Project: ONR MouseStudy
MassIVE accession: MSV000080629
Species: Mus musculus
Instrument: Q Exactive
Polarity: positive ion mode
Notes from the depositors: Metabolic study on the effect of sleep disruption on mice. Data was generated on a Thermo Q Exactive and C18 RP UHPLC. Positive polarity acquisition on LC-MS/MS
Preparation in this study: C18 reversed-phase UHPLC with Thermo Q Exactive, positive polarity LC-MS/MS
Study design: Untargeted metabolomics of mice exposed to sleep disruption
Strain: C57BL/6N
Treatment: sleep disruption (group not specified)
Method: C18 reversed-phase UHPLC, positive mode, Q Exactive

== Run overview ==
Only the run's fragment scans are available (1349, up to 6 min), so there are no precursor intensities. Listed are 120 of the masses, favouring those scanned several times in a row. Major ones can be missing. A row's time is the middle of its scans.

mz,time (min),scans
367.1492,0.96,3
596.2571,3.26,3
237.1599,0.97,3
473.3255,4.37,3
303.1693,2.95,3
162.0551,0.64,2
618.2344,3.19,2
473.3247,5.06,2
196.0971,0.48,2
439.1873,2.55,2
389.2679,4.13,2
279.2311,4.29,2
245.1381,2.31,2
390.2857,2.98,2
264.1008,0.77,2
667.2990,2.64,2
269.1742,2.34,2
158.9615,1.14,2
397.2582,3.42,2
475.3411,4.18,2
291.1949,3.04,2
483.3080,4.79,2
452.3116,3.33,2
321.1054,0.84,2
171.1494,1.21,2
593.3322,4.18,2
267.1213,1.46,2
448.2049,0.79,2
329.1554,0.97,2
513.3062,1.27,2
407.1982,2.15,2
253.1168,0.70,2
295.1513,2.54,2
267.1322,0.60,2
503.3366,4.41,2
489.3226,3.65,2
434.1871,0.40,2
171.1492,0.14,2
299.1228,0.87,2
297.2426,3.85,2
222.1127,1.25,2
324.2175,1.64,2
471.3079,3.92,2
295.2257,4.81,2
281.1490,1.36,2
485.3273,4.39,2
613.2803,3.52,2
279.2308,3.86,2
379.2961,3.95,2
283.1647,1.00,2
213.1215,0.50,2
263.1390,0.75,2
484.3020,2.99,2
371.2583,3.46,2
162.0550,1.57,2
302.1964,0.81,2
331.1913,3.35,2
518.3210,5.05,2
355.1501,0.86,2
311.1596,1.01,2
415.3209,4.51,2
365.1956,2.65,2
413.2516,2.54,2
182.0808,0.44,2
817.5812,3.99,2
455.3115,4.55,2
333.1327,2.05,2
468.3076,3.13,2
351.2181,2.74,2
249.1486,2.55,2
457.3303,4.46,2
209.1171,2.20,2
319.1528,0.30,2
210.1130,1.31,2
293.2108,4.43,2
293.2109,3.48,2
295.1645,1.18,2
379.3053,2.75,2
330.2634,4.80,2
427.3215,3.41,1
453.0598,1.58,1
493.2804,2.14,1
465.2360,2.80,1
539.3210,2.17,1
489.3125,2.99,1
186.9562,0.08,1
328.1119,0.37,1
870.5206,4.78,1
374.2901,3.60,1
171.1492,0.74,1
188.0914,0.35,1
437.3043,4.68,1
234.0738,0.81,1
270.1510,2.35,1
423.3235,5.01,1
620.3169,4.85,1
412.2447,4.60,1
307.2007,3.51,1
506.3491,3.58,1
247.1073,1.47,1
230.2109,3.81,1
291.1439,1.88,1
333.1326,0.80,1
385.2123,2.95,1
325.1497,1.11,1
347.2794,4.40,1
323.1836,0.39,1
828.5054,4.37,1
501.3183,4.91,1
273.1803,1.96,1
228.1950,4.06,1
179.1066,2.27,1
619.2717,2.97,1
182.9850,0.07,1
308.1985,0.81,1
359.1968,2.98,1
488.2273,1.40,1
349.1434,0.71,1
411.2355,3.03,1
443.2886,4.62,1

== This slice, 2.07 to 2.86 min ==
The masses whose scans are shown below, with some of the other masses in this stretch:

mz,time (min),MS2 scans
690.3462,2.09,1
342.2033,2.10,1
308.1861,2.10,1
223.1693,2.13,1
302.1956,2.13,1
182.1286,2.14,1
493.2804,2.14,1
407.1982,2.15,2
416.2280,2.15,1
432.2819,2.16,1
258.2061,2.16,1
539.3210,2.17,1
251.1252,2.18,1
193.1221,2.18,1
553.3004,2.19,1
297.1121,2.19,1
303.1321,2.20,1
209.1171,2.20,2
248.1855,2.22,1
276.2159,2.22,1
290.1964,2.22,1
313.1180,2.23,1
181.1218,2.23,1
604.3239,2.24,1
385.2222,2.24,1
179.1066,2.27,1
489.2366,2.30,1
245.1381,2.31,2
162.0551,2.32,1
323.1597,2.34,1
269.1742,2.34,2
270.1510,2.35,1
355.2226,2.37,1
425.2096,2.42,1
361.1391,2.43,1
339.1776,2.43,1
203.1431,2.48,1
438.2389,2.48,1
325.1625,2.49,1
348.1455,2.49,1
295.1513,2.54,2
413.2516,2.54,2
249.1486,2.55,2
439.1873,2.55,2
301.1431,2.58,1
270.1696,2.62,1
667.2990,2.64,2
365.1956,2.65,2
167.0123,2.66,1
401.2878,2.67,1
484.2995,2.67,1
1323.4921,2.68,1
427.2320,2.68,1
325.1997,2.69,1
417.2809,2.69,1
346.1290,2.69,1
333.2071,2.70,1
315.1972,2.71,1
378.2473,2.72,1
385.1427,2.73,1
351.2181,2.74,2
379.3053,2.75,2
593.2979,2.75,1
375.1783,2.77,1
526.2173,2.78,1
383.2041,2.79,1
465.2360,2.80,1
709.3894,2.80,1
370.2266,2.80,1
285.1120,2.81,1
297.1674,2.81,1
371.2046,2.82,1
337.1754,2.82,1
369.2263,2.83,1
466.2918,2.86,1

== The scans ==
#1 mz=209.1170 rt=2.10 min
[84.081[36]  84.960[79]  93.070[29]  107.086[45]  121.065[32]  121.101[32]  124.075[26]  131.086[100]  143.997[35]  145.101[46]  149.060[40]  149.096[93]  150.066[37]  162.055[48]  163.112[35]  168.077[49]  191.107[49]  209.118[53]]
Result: Mass differences fit H2O to 191.107, CH2O2 to 163.112, C2H4O2 to 149.096, CH2O2 + H2O to 145.101. Fragments with one fitting formula: 145.101 C11H13+, 131.086 C10H11+, 107.086 C8H11+, 93.070 C7H9+, 84.081 C5H10N+. Commonly read as 84.081 (lysine or pipecolate immonium), though other structures fit. No formula scored well. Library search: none.

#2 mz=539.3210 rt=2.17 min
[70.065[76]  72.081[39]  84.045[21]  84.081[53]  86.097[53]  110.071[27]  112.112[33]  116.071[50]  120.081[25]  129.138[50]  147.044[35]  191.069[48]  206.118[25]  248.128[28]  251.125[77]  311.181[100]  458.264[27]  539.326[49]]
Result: Likely formula C30H42N4O5 ([M+H]+, ion C30H43N4O5+). A better scan would help confirm this.
Peak formulas, by exact mass: 539.326 = C30H43N4O5+ (precursor); 458.264 = C25H36N3O5+ (loss of C5H7N); 248.128 = C14H18NO3+; 206.118 = C12H16NO2+; 191.069 = C11H11O3+; 147.044 = C9H7O2+; 129.138 = C7H17N2+; 120.081 = C8H10N+; 116.071 = C5H10NO2+; 112.112 = C7H14N+; 110.071 = C5H8N3+; 86.097 = C5H12N+; 84.081 = C5H10N+; 84.045 = C4H6NO+; 72.081 = C4H10N+; 70.065 = C4H8N+

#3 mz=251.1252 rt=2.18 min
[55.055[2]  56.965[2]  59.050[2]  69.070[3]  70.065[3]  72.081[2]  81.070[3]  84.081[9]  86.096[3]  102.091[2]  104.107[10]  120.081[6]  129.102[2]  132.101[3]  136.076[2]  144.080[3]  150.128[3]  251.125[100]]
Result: Fragments with one fitting formula: 144.080 C10H10N+, 120.081 C8H10N+, 104.107 C5H14NO+, 86.096 C5H12N+, 84.081 C5H10N+, 81.070 C6H9+, 72.081 C4H10N+, 70.065 C4H8N+, 69.070 C5H9+, 59.050 C3H7O+, 55.055 C4H7+. Commonly read as 120.081 (phenylalanine immonium), 104.107 (choline), 86.096 (leucine or isoleucine immonium), though other structures fit. No formula scored well. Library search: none.

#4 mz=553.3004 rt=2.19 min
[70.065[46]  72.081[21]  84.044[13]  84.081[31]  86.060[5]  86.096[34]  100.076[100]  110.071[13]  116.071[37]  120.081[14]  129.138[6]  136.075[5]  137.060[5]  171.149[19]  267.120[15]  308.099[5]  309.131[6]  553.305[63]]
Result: Fragments with one fitting formula: 129.138 C7H17N2+, 120.081 C8H10N+, 116.071 C5H10NO2+, 86.096 C5H12N+, 86.060 C4H8NO+, 84.081 C5H10N+, 84.044 C4H6NO+, 72.081 C4H10N+, 70.065 C4H8N+. Commonly read as 86.096 (leucine or isoleucine immonium), 84.081 (lysine or pipecolate immonium), 70.065 (proline immonium), though other structures fit. No formula scored well. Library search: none.

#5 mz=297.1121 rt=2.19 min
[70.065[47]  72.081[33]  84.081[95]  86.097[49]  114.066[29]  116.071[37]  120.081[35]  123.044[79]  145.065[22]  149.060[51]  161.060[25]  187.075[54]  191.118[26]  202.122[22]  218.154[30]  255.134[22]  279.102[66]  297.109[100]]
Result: Possibly a dimer of the ion at 149.060. Mass differences fit H2O to 279.102. Fragments with one fitting formula: 120.081 C8H10N+, 116.071 C5H10NO2+, 86.097 C5H12N+, 84.081 C5H10N+, 72.081 C4H10N+, 70.065 C4H8N+. Commonly read as 120.081 (phenylalanine immonium), 86.097 (leucine or isoleucine immonium), 84.081 (lysine or pipecolate immonium), though other structures fit. No formula scored well. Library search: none.

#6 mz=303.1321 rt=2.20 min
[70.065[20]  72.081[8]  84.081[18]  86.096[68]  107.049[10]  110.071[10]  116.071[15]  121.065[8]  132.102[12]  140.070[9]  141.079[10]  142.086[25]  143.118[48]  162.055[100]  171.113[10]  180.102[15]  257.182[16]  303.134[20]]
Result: Likely formula C16H18N2O4 ([M+H]+, ion C16H19N2O4+).
Peak formulas, by exact mass: 303.134 = C16H19N2O4+ (precursor); 180.102 = C10H14NO2+ (loss of C6H5NO2); 171.113 = C8H15N2O2+ (loss of C8H4O2); 162.055 = C9H8NO2+ (loss of C7H11NO2); 142.086 = C7H12NO2+ (loss of C9H7NO2); 140.070 = C7H10NO2+ (loss of C9H9NO2); 132.102 = C6H14NO2+ (loss of C10H5NO2); 121.065 = C8H9O+ (loss of C8H10N2O3); 116.071 = C5H10NO2+ (loss of C11H9NO2); 107.049 = C7H7O+ (loss of C9H12N2O3); 86.096 = C5H12N+; 84.081 = C5H10N+; 72.081 = C4H10N+; 70.065 = C4H8N+

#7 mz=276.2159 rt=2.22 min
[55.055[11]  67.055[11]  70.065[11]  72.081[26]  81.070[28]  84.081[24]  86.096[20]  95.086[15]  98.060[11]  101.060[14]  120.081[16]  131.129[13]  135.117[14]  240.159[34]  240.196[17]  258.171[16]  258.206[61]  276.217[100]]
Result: Likely formula C14H29NO4 ([M+H]+, ion C14H30NO4+).
Peak formulas, by exact mass: 276.217 = C14H30NO4+ (precursor); 258.206 = C14H28NO3+ (loss of H2O); 240.196 = C14H26NO2+ (loss of 2 H2O); 135.117 = C10H15+; 120.081 = C8H10N+; 101.060 = C5H9O2+ (loss of C9H21NO2); 98.060 = C5H8NO+; 95.086 = C7H11+; 86.096 = C5H12N+ (loss of C9H18O4); 84.081 = C5H10N+ (loss of C9H20O4); 81.070 = C6H9+; 72.081 = C4H10N+; 70.065 = C4H8N+; 67.055 = C5H7+; 55.055 = C4H7+

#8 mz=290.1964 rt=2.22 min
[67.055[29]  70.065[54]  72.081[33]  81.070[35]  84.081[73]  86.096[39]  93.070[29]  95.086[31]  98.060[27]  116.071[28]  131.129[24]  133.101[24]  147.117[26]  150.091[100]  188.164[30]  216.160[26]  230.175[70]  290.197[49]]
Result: Best ion formula, uncertain: C14H28NO5+. Another ion of the same compound would help confirm this.
Peak formulas, by exact mass: 290.197 = C14H28NO5+ (precursor); 230.175 = C12H24NO3+ (loss of C2H4O2); 216.160 = C11H22NO3+ (loss of C3H6O2); 188.164 = C10H22NO2+ (loss of C4H6O3); 150.091 = C9H12NO+; 147.117 = C11H15+; 116.071 = C5H10NO2+ (loss of C9H18O3); 98.060 = C5H8NO+ (loss of C9H20O4); 95.086 = C7H11+ (loss of C7H17NO5); 93.070 = C7H9+; 86.096 = C5H12N+; 84.081 = C5H10N+; 81.070 = C6H9+; 72.081 = C4H10N+; 70.065 = C4H8N+; 67.055 = C5H7+

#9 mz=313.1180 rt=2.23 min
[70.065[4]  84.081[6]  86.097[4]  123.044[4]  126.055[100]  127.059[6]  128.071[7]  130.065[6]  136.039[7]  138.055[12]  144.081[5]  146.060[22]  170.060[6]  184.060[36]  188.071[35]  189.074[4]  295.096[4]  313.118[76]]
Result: [M+H]+ of C17H16N2O4; best candidate, uncertain: Calipyridone C, Cc1cc(O)cc(=O)n1C(Cc1c[nH]c2ccccc12)C(=O)O.
Peak formulas, by exact mass: 313.118 = C17H17N2O4+ (precursor); 188.071 = C11H10NO2+ (loss of C6H7NO2); 184.060 = C8H10NO4+ (loss of C9H7N); 170.060 = C11H8NO+ (loss of C6H9NO3); 146.060 = C9H8NO+ (loss of C8H9NO3); 144.081 = C10H10N+ (loss of C7H7NO4); 138.055 = C7H8NO2+ (loss of C10H9NO2); 136.039 = C7H6NO2+ (loss of C10H11NO2); 130.065 = C9H8N+ (loss of C8H9NO4); 128.071 = C6H10NO2+ (loss of C11H7NO2); 126.055 = C6H8NO2+ (loss of C11H9NO2); 123.044 = C7H7O2+ (loss of C10H10N2O2); 84.081 = C5H10N+
Structure candidates for C17H16N2O4 [M+H]+, most likely first: Calipyridone C, Cc1cc(O)cc(=O)n1C(Cc1c[nH]c2ccccc12)C(=O)O 0.51; 2-(2,6-dihydroxyanilino)-3-(1H-indol-3-yl)propanoic acid, O=C(O)C(Cc1c[nH]c2ccccc12)Nc1c(O)cccc1O 0.03; something else 0.46

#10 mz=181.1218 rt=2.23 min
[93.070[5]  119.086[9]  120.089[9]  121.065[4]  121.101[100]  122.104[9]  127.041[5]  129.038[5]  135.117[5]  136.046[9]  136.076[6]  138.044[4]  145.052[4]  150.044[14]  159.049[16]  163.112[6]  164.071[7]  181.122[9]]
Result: Ion formula C11H17O2+; adduct and structure open.
Peak formulas, by exact mass: 181.122 = C11H17O2+ (precursor); 163.112 = C11H15O+ (loss of H2O); 135.117 = C10H15+ (loss of CH2O2); 119.086 = C9H11+ (loss of C2H6O2); 93.070 = C7H9+ (loss of C4H8O2)

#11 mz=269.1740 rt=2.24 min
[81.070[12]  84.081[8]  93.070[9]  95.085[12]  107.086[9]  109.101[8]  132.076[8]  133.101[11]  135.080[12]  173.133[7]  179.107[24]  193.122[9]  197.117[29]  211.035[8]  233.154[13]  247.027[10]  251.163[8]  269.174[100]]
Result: Mass differences fit H2O to 251.163, 2 H2O to 233.154. Fragments with one fitting formula: 109.101 C8H13+, 107.086 C8H11+, 95.085 C7H11+, 93.070 C7H9+, 84.081 C5H10N+, 81.070 C6H9+. Commonly read as 84.081 (lysine or pipecolate immonium), though other structures fit. No formula scored well. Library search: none.

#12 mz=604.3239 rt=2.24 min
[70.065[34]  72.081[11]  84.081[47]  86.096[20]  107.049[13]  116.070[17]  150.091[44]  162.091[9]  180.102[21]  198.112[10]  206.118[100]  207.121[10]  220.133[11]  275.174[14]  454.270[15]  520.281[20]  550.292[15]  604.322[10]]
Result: Mass differences fit 3 H2O to 550.292. Fragments with one fitting formula: 116.070 C5H10NO2+, 86.096 C5H12N+, 84.081 C5H10N+, 72.081 C4H10N+, 70.065 C4H8N+. Commonly read as 86.096 (leucine or isoleucine immonium), 84.081 (lysine or pipecolate immonium), 70.065 (proline immonium), though other structures fit. No formula scored well. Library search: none.

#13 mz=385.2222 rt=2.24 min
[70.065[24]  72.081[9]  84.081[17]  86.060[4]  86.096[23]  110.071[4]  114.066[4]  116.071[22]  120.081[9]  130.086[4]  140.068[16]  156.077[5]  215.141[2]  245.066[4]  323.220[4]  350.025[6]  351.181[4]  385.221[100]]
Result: Fragments with one fitting formula: 120.081 C8H10N+, 116.071 C5H10NO2+, 86.096 C5H12N+, 86.060 C4H8NO+, 84.081 C5H10N+, 72.081 C4H10N+, 70.065 C4H8N+. Commonly read as 120.081 (phenylalanine immonium), 86.096 (leucine or isoleucine immonium), 84.081 (lysine or pipecolate immonium), though other structures fit. Ranked ion formulas (unconfirmed): C21H29N4O3+, score 0.39. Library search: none.

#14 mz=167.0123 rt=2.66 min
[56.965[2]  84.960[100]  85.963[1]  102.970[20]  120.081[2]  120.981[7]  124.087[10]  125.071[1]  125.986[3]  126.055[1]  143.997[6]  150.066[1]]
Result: Likely calcium adduct ion: CaC5H7N2O2+.

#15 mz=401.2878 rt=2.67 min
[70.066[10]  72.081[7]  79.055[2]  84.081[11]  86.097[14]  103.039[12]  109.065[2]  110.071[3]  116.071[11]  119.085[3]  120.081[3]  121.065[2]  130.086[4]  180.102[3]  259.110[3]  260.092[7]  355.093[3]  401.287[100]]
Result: Fragments with one fitting formula: 120.081 C8H10N+, 119.085 C9H11+, 116.071 C5H10NO2+, 103.039 C4H7O3+, 86.097 C5H12N+, 84.081 C5H10N+, 79.055 C6H7+, 72.081 C4H10N+, 70.066 C4H8N+. Commonly read as 120.081 (phenylalanine immonium), 86.097 (leucine or isoleucine immonium), 84.081 (lysine or pipecolate immonium), though other structures fit. No formula scored well. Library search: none.

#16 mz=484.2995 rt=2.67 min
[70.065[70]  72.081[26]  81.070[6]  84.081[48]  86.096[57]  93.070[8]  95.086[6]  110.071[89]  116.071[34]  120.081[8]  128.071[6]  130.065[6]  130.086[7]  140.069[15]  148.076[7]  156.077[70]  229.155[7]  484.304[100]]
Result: Fragments with one fitting formula: 130.065 C9H8N+, 120.081 C8H10N+, 116.071 C5H10NO2+, 95.086 C7H11+, 93.070 C7H9+, 86.096 C5H12N+, 84.081 C5H10N+, 81.070 C6H9+, 72.081 C4H10N+, 70.065 C4H8N+. Commonly read as 86.096 (leucine or isoleucine immonium), 84.081 (lysine or pipecolate immonium), 70.065 (proline immonium), though other structures fit. Ranked ion formulas (unconfirmed): C24H42N3O7+, score 0.38. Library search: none.

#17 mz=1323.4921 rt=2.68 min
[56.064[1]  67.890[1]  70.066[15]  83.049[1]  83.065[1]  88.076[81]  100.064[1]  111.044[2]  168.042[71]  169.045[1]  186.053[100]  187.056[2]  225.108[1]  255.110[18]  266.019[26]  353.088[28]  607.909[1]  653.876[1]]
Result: Fragments with one fitting formula: 88.076 C4H10NO+, 70.066 C4H8N+. Commonly read as 70.066 (proline immonium), though other structures fit. No formula scored well. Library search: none.

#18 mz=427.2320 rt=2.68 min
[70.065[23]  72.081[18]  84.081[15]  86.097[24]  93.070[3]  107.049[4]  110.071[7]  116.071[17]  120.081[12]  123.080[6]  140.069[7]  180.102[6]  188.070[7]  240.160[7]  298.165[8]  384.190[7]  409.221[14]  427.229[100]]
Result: Mass differences fit H2O to 409.221. Fragments with one fitting formula: 120.081 C8H10N+, 116.071 C5H10NO2+, 93.070 C7H9+, 86.097 C5H12N+, 84.081 C5H10N+, 72.081 C4H10N+, 70.065 C4H8N+. Commonly read as 120.081 (phenylalanine immonium), 86.097 (leucine or isoleucine immonium), 84.081 (lysine or pipecolate immonium), though other structures fit. Ranked ion formulas (unconfirmed): C23H31N4O4+, score 0.28. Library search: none.

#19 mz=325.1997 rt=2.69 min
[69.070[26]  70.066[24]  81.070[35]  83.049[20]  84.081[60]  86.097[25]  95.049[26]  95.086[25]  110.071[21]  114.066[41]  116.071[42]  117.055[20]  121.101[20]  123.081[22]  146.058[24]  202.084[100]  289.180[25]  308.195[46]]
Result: Mass differences fit 2 H2O to 289.180. Fragments with one fitting formula: 117.055 C5H9O3+, 116.071 C5H10NO2+, 95.086 C7H11+, 86.097 C5H12N+, 84.081 C5H10N+, 81.070 C6H9+, 70.066 C4H8N+, 69.070 C5H9+. Commonly read as 86.097 (leucine or isoleucine immonium), 84.081 (lysine or pipecolate immonium), 70.066 (proline immonium), though other structures fit. No formula scored well. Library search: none.

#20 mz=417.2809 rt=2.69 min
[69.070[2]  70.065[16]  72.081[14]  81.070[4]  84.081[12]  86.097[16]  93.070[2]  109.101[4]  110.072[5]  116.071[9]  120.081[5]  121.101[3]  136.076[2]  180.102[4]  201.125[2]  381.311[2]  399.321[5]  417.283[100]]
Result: Fragments with one fitting formula: 120.081 C8H10N+, 116.071 C5H10NO2+, 109.101 C8H13+, 93.070 C7H9+, 86.097 C5H12N+, 84.081 C5H10N+, 81.070 C6H9+, 72.081 C4H10N+, 70.065 C4H8N+, 69.070 C5H9+. Commonly read as 120.081 (phenylalanine immonium), 86.097 (leucine or isoleucine immonium), 84.081 (lysine or pipecolate immonium), though other structures fit. No formula scored well. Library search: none.

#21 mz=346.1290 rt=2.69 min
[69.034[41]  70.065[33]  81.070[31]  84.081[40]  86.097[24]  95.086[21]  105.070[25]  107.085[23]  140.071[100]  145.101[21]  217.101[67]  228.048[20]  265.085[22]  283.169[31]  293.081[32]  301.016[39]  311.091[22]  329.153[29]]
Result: Best ion formula, uncertain: C18H20NO6+. Another ion of the same compound would help confirm this.
Peak formulas, by exact mass: 311.091 = C18H15O5+ (loss of H2O + NH3); 293.081 = C18H13O4+ (loss of 2 H2O + NH3); 265.085 = C17H13O3+; 217.101 = C17H13+; 145.101 = C11H13+; 140.071 = C7H10NO2+; 107.085 = C8H11+; 105.070 = C8H9+; 95.086 = C7H11+; 86.097 = C5H12N+; 84.081 = C5H10N+; 81.070 = C6H9+; 70.065 = C4H8N+; 69.034 = C4H5O+

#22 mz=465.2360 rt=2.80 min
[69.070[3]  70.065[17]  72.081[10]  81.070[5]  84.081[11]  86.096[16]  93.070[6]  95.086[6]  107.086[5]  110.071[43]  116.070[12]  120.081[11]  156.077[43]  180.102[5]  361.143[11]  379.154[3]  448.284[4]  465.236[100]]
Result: Best ion formula, uncertain: C25H34N2NaO5+. Another ion of the same compound would help confirm this.
Peak formulas, by exact mass: 465.236 = C25H34N2NaO5+ (precursor); 180.102 = C10H14NO2+; 120.081 = C8H10N+; 116.070 = C5H10NO2+; 107.086 = C8H11+; 95.086 = C7H11+; 93.070 = C7H9+; 86.096 = C5H12N+; 84.081 = C5H10N+; 81.070 = C6H9+; 72.081 = C4H10N+; 70.065 = C4H8N+; 69.070 = C5H9+

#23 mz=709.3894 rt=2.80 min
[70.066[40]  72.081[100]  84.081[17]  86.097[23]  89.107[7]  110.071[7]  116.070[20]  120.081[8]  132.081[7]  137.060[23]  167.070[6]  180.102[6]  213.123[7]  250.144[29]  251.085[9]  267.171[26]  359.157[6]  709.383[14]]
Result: Fragments with one fitting formula: 132.081 C9H10N+, 120.081 C8H10N+, 116.070 C5H10NO2+, 89.107 C4H13N2+, 86.097 C5H12N+, 84.081 C5H10N+, 72.081 C4H10N+, 70.066 C4H8N+. Commonly read as 86.097 (leucine or isoleucine immonium), 84.081 (lysine or pipecolate immonium), 70.066 (proline immonium), though other structures fit. No formula scored well. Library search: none.

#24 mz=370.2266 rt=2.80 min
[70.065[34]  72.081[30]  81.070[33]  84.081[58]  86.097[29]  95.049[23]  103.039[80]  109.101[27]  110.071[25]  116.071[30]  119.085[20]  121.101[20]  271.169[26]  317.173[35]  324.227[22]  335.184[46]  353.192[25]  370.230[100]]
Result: Fragments with one fitting formula: 119.085 C9H11+, 116.071 C5H10NO2+, 109.101 C8H13+, 103.039 C4H7O3+, 86.097 C5H12N+, 84.081 C5H10N+, 81.070 C6H9+, 72.081 C4H10N+, 70.065 C4H8N+. Commonly read as 86.097 (leucine or isoleucine immonium), 84.081 (lysine or pipecolate immonium), 70.065 (proline immonium), though other structures fit. No formula scored well. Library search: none.

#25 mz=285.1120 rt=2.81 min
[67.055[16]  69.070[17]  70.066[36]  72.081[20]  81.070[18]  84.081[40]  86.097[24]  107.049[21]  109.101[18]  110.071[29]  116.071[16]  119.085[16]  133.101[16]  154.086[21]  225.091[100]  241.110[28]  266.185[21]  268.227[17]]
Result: Mass differences fit C2H4O2 to 225.091. Fragments with one fitting formula: 119.085 C9H11+, 116.071 C5H10NO2+, 109.101 C8H13+, 86.097 C5H12N+, 84.081 C5H10N+, 81.070 C6H9+, 72.081 C4H10N+, 70.066 C4H8N+, 69.070 C5H9+, 67.055 C5H7+. Commonly read as 86.097 (leucine or isoleucine immonium), 84.081 (lysine or pipecolate immonium), 70.066 (proline immonium), though other structures fit. No formula scored well. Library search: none.

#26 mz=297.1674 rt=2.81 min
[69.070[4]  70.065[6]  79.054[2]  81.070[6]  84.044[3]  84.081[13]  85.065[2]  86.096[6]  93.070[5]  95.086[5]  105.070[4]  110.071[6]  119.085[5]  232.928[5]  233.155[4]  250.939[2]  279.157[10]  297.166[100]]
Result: Mass differences fit H2O to 279.157. Fragments with one fitting formula: 119.085 C9H11+, 105.070 C8H9+, 95.086 C7H11+, 93.070 C7H9+, 86.096 C5H12N+, 84.081 C5H10N+, 84.044 C4H6NO+, 81.070 C6H9+, 79.054 C6H7+, 70.065 C4H8N+, 69.070 C5H9+. Commonly read as 86.096 (leucine or isoleucine immonium), 84.081 (lysine or pipecolate immonium), 84.044 (glutamate or glutamine fragment), though other structures fit. No formula scored well. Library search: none.

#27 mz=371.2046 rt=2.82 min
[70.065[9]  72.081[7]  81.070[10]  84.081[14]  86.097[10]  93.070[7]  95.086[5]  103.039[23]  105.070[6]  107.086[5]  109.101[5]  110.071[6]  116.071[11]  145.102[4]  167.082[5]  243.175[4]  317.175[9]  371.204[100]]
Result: Mass differences fit 3 H2O to 317.175. Fragments with one fitting formula: 145.102 C11H13+, 116.071 C5H10NO2+, 109.101 C8H13+, 107.086 C8H11+, 105.070 C8H9+, 103.039 C4H7O3+, 95.086 C7H11+, 93.070 C7H9+, 86.097 C5H12N+, 84.081 C5H10N+, 81.070 C6H9+, 72.081 C4H10N+, 70.065 C4H8N+. Commonly read as 86.097 (leucine or isoleucine immonium), 84.081 (lysine or pipecolate immonium), 70.065 (proline immonium), though other structures fit. No formula scored well. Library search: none.

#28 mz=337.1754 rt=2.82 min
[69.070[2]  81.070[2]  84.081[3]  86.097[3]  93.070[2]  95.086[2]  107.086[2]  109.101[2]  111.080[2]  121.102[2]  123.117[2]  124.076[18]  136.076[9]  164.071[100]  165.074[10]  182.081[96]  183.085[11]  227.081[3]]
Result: Best ion formula, uncertain: C17H25N2O5+. Another ion of the same compound would help confirm this.
Peak formulas, by exact mass: 182.081 = C9H12NO3+ (loss of C8H13NO2); 164.071 = C9H10NO2+ (loss of C8H15NO3); 136.076 = C8H10NO+; 124.076 = C7H10NO+

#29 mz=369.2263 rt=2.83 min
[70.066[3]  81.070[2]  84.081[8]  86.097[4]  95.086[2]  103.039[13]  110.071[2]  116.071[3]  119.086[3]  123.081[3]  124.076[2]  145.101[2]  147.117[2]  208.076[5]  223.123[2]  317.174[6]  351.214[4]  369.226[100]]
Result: Fragments with one fitting formula: 147.117 C11H15+, 145.101 C11H13+, 119.086 C9H11+, 116.071 C5H10NO2+, 103.039 C4H7O3+, 95.086 C7H11+, 86.097 C5H12N+, 84.081 C5H10N+, 81.070 C6H9+, 70.066 C4H8N+. Commonly read as 86.097 (leucine or isoleucine immonium), 84.081 (lysine or pipecolate immonium), 70.066 (proline immonium), though other structures fit. No formula scored well. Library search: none.

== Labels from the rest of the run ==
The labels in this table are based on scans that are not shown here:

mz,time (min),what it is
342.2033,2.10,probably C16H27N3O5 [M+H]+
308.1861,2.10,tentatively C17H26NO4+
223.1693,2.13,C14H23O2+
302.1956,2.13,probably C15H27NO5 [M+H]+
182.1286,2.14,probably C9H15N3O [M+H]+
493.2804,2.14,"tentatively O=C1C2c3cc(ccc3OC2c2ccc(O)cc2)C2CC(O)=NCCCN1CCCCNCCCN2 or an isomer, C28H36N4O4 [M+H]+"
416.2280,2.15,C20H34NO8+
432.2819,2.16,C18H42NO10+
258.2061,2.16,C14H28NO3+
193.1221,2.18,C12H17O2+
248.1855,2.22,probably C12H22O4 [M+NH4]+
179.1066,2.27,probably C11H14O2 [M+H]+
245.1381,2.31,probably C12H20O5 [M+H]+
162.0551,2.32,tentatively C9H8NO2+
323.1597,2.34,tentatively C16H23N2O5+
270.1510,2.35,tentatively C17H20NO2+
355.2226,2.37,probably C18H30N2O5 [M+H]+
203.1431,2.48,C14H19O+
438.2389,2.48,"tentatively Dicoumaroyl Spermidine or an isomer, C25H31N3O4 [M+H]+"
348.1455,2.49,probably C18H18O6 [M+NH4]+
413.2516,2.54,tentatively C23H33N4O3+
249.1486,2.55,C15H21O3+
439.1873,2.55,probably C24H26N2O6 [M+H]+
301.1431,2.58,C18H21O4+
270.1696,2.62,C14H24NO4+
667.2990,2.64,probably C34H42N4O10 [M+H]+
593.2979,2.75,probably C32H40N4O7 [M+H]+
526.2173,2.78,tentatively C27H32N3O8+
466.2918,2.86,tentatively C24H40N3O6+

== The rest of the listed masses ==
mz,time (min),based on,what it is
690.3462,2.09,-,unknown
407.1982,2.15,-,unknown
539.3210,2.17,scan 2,probably C30H42N4O5 [M+H]+
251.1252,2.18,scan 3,unknown
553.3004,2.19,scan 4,unknown
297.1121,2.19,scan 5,unknown
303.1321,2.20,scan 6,probably C16H18N2O4 [M+H]+
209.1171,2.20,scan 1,unknown
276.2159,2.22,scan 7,probably C14H29NO4 [M+H]+
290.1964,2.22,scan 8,tentatively C14H28NO5+
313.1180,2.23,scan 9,"tentatively Calipyridone C, C17H16N2O4 [M+H]+"
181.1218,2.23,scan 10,C11H17O2+
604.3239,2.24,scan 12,unknown
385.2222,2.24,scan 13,unknown
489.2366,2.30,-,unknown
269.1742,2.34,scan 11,unknown
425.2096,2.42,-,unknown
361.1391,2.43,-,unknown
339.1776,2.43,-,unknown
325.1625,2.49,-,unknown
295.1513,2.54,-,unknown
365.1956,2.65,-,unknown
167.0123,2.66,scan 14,probably a calcium adduct ion
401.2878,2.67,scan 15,unknown
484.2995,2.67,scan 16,unknown
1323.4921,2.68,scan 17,unknown
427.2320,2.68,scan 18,unknown
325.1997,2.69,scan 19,unknown
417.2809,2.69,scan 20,unknown
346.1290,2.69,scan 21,tentatively C18H20NO6+
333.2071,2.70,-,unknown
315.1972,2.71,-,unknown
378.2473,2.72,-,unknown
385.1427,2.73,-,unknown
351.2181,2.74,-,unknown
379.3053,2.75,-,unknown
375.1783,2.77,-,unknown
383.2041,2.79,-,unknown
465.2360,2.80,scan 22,tentatively C25H34N2NaO5+
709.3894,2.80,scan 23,unknown
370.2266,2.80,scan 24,unknown
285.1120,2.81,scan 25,unknown
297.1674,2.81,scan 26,unknown
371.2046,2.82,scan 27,unknown
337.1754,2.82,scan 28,tentatively C17H25N2O5+
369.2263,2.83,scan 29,unknown